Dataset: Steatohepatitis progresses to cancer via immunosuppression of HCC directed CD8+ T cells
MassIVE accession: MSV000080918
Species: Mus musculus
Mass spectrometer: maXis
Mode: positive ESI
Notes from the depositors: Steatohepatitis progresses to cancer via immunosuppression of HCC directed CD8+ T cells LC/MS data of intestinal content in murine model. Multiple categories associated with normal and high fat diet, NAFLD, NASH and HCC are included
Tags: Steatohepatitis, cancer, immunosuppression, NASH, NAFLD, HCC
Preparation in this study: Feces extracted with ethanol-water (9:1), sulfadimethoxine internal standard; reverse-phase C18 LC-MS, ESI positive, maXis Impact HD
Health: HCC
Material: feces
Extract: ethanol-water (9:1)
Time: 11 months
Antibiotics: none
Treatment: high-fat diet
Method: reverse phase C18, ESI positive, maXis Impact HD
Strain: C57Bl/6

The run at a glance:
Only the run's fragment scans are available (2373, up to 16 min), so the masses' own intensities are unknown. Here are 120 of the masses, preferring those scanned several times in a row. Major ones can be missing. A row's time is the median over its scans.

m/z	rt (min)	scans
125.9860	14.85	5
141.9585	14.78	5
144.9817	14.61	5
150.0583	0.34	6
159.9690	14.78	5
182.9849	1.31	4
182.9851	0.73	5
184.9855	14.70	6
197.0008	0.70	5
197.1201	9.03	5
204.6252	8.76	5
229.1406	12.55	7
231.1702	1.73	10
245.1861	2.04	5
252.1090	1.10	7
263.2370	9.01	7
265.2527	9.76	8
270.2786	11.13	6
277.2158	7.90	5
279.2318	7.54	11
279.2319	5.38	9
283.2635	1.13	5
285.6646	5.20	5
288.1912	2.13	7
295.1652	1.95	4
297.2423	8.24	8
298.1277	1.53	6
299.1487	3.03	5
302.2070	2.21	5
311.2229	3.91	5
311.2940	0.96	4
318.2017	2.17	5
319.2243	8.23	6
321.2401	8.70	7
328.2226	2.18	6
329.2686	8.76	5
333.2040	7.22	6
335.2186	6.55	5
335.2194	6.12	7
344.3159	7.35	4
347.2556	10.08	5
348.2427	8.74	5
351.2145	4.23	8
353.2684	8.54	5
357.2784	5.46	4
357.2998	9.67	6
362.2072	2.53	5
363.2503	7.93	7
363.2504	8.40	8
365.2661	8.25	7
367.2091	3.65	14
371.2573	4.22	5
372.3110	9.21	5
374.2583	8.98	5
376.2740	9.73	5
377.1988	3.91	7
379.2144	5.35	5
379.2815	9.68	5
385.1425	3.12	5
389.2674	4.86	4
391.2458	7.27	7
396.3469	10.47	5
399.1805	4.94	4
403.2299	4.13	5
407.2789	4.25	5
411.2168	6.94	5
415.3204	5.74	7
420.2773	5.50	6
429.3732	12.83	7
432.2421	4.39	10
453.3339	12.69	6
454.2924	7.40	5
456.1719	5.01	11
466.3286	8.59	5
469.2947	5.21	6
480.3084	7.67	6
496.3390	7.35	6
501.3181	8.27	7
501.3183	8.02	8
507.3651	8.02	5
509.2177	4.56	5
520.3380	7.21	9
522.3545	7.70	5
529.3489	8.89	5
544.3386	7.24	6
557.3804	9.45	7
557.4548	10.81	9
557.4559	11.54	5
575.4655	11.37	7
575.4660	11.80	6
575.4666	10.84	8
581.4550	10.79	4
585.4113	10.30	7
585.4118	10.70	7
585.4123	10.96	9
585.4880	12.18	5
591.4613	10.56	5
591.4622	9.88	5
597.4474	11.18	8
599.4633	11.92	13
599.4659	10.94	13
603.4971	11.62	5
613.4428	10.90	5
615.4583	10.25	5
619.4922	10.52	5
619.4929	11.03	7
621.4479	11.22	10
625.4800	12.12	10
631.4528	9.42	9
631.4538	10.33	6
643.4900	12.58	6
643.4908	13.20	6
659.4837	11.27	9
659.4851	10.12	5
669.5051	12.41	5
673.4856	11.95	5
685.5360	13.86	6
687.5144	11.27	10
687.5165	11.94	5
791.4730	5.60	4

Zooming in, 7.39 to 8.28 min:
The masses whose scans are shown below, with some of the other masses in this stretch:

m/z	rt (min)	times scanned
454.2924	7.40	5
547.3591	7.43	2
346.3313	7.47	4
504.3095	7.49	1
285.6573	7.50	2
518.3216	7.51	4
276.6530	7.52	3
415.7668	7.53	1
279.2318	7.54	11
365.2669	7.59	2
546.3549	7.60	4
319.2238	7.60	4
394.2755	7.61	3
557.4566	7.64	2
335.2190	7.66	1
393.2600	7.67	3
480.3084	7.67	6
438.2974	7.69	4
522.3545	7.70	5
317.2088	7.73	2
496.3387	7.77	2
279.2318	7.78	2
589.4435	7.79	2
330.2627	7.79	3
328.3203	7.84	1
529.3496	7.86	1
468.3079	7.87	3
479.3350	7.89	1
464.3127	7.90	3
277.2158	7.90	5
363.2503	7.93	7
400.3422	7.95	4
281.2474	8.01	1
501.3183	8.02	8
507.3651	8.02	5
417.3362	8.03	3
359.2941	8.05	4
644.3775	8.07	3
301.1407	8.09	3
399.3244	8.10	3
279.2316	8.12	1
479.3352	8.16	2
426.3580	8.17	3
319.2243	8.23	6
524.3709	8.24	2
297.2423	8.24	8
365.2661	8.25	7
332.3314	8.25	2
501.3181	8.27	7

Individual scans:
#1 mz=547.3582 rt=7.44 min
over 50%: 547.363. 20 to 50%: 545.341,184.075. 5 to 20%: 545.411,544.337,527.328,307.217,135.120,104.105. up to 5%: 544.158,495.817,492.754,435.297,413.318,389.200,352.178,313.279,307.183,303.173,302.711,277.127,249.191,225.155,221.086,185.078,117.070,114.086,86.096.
Tentative composition C28H53NO7P+. What was isolated is the M+1 isotope of that ion.

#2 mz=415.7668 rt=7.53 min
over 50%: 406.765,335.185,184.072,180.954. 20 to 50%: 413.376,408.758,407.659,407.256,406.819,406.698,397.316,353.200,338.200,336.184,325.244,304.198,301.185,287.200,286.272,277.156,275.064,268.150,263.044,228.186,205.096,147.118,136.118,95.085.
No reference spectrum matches. No confident formula. Small ions: 95.085 C7H11+.

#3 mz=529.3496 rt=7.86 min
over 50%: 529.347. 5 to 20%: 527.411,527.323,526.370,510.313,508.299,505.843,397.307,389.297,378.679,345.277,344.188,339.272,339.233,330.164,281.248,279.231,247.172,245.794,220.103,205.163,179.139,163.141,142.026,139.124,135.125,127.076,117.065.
Tentative composition C30H50NaO6+. This ion alone may not settle the call.

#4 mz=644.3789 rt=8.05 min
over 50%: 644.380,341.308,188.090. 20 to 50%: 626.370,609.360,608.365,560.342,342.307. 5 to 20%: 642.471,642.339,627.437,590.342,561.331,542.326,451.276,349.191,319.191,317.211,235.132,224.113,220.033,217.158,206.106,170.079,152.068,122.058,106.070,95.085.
Tentative composition C29H59NO12P+. A better scan would help confirm this.

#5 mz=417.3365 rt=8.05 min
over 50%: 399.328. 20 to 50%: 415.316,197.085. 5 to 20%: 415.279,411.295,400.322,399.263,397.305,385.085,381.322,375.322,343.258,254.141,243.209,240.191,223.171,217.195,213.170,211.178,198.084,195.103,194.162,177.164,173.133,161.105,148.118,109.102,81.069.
C27H45O3+; most likely C27H44O3 as [M+H]+. No structure assigned. Some main peaks are unassigned, so the spectrum may be mixed.

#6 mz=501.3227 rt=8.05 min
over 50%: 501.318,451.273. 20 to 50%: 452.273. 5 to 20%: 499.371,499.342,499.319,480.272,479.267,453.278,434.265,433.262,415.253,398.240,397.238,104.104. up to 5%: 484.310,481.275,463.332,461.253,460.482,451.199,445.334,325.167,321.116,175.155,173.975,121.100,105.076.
Tentative composition C30H45O6+. A better scan would help confirm this. Some main peaks are unassigned, so the spectrum may be mixed.

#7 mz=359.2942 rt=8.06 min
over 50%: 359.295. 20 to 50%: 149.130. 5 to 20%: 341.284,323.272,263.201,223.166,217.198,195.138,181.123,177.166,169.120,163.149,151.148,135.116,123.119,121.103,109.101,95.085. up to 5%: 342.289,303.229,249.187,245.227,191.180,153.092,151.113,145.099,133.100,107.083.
The ion is C24H39O2+. A better scan would help confirm this.

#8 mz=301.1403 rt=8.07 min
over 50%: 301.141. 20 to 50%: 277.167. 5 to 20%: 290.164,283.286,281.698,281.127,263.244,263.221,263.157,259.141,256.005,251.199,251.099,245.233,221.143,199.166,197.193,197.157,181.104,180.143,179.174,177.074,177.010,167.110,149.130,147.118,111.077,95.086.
Tentative composition C16H22NaO4+. This ion alone may not settle the call. Some main peaks are unassigned, so the spectrum may be mixed.

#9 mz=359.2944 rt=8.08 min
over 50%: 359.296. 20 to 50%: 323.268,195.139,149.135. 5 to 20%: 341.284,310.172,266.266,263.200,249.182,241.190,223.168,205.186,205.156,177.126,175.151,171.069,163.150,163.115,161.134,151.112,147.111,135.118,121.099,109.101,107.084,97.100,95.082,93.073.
The ion is C24H39O2+.

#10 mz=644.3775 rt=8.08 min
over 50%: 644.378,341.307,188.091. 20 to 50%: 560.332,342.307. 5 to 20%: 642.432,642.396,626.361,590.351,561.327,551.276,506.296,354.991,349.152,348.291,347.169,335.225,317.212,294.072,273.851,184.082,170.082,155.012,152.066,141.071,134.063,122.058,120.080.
Tentative composition C29H59NO12P+. A better scan would help confirm this.
Ranked candidates for C29H58NO12P [M+H]+: 0.13 CCCCCCCCCCCCCCCCCC(=O)OC(CO)COP(=O)(O)OCCNCC1(O)OCC(O)C(O)C1O; 0.13 CCCCCCCCCCCCCCCCCC(=O)OCC(O)COP(=O)(O)OCCNCC1(O)OCC(O)C(O)C1O; 0.74 none of these
Annotated peaks: m/z 644.378 precursor; m/z 560.332 C28H51NO8P+; m/z 349.152 C18H23NO6+•; m/z 347.169 C16H27O8+; m/z 341.307 C24H39N+•; m/z 335.225 C23H29NO+•; m/z 188.091 C8H14NO4+; m/z 184.082 C5H14NO6+; m/z 141.071 C11H9+; m/z 120.080 C8H10N+

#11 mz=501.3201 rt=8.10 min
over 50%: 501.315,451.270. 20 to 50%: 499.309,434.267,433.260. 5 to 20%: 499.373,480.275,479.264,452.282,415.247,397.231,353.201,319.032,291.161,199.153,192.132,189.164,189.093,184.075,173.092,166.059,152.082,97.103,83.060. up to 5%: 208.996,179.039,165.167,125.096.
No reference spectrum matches. No confident formula. Small ions: 173.092 C7H13N2O3+, 125.096 C8H13O+, 83.060 C4H7N2+.

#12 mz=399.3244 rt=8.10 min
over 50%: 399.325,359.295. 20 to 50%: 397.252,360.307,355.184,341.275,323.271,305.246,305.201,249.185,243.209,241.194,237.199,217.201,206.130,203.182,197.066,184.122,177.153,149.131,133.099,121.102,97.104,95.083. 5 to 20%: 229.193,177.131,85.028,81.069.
The ion is C27H43O2+. A better scan would help confirm this. Some main peaks are unassigned, so the spectrum may be mixed.

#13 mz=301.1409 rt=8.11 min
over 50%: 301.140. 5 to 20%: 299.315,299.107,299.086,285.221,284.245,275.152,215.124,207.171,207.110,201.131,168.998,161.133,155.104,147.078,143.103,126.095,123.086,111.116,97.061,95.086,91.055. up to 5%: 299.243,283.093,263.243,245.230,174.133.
Tentative composition C16H22NaO4+. This ion alone may not settle the call.

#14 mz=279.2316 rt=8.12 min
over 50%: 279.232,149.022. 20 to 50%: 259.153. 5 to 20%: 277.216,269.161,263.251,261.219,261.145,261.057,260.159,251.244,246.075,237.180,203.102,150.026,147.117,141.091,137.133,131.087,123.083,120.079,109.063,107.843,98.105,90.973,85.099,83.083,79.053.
Tentative composition C18H31O2+. Some main peaks are unassigned, so the spectrum may be mixed.

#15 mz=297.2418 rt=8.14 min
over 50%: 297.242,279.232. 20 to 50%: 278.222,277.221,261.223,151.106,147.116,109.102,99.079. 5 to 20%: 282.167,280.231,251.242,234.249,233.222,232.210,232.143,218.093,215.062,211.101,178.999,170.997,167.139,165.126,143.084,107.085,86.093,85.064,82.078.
The ion is C18H33O3+.

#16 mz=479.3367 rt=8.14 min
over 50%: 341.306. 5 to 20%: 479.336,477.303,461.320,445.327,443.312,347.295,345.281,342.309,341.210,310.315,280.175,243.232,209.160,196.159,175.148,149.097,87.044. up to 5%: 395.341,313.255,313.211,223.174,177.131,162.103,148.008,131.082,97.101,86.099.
Tentative composition C28H47O6+.

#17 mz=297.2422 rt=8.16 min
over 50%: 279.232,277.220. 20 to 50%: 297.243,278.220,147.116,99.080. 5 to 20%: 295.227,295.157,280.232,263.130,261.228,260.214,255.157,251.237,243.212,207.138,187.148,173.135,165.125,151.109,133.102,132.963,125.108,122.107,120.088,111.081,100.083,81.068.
The ion is C18H33O3+.

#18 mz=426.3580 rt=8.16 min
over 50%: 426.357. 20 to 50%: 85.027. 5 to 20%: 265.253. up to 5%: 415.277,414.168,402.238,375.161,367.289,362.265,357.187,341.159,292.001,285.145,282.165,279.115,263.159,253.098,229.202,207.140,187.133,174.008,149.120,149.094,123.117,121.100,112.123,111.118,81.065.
Tentative composition C25H48NO4+.

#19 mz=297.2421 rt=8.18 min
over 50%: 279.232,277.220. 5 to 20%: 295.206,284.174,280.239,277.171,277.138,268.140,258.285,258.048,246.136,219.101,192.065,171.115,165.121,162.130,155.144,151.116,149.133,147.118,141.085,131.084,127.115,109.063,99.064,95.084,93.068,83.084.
The ion is C18H33O3+.

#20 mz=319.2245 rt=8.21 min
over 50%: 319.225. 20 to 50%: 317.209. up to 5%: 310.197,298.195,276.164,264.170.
The ion is C18H32NaO3+. This ion alone may not settle the call.

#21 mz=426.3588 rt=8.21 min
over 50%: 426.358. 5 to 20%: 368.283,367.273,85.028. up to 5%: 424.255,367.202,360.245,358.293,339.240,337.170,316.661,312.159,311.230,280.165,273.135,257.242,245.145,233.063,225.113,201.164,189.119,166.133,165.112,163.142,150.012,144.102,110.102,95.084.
The ion is C25H48NO4+. A better scan would help confirm this.

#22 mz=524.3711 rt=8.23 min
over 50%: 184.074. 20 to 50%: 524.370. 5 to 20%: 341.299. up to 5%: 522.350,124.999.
The ion is C26H55NO7P+. A better scan would help confirm this.
Annotated peaks: m/z 524.370 precursor; m/z 184.074 C5H15NO4P+

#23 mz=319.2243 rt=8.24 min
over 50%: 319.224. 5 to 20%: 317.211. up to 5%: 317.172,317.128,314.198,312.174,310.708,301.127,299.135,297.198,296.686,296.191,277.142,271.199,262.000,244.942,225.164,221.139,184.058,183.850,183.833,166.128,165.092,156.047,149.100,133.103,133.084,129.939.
The ion is C18H32NaO3+. This ion alone may not settle the call.

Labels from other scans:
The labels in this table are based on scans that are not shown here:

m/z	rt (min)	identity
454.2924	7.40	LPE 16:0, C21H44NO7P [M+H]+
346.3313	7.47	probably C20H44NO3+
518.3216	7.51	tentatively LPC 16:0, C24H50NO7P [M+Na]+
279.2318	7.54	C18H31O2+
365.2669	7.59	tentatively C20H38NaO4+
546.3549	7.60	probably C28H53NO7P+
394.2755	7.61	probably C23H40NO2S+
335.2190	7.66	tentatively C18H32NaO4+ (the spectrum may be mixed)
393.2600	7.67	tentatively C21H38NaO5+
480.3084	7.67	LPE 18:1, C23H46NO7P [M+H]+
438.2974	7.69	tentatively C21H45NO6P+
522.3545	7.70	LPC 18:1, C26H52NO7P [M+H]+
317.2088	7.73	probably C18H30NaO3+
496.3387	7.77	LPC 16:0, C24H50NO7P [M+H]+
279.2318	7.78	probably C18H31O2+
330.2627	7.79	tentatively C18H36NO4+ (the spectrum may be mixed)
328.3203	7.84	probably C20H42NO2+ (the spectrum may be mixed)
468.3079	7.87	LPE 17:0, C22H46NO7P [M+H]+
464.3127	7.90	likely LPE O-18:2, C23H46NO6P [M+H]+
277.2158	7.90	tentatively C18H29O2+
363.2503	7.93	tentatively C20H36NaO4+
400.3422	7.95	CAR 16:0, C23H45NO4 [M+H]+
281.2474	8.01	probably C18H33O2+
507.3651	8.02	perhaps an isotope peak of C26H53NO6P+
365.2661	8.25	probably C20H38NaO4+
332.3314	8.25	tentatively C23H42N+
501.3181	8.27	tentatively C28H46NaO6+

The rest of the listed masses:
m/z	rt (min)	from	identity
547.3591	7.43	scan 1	perhaps an isotope peak of C28H53NO7P+
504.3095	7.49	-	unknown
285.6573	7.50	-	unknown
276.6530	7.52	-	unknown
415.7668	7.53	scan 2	unknown
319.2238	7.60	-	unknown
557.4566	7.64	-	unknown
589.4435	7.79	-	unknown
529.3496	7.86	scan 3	tentatively C30H50NaO6+
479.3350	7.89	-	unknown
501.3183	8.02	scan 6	tentatively C30H45O6+ (the spectrum may be mixed)
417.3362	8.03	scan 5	probably C27H44O3 [M+H]+ (the spectrum may be mixed)
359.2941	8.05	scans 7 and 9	probably C24H39O2+
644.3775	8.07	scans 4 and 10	tentatively C29H59NO12P+
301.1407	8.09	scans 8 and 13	tentatively C16H22NaO4+ (the spectrum may be mixed)
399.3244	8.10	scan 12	probably C27H43O2+ (the spectrum may be mixed)
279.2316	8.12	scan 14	tentatively C18H31O2+ (the spectrum may be mixed)
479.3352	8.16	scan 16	tentatively C28H47O6+
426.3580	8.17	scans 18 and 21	tentatively C25H48NO4+
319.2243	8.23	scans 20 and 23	probably C18H32NaO3+
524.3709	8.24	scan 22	probably C26H55NO7P+
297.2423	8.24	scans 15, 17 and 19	probably C18H33O3+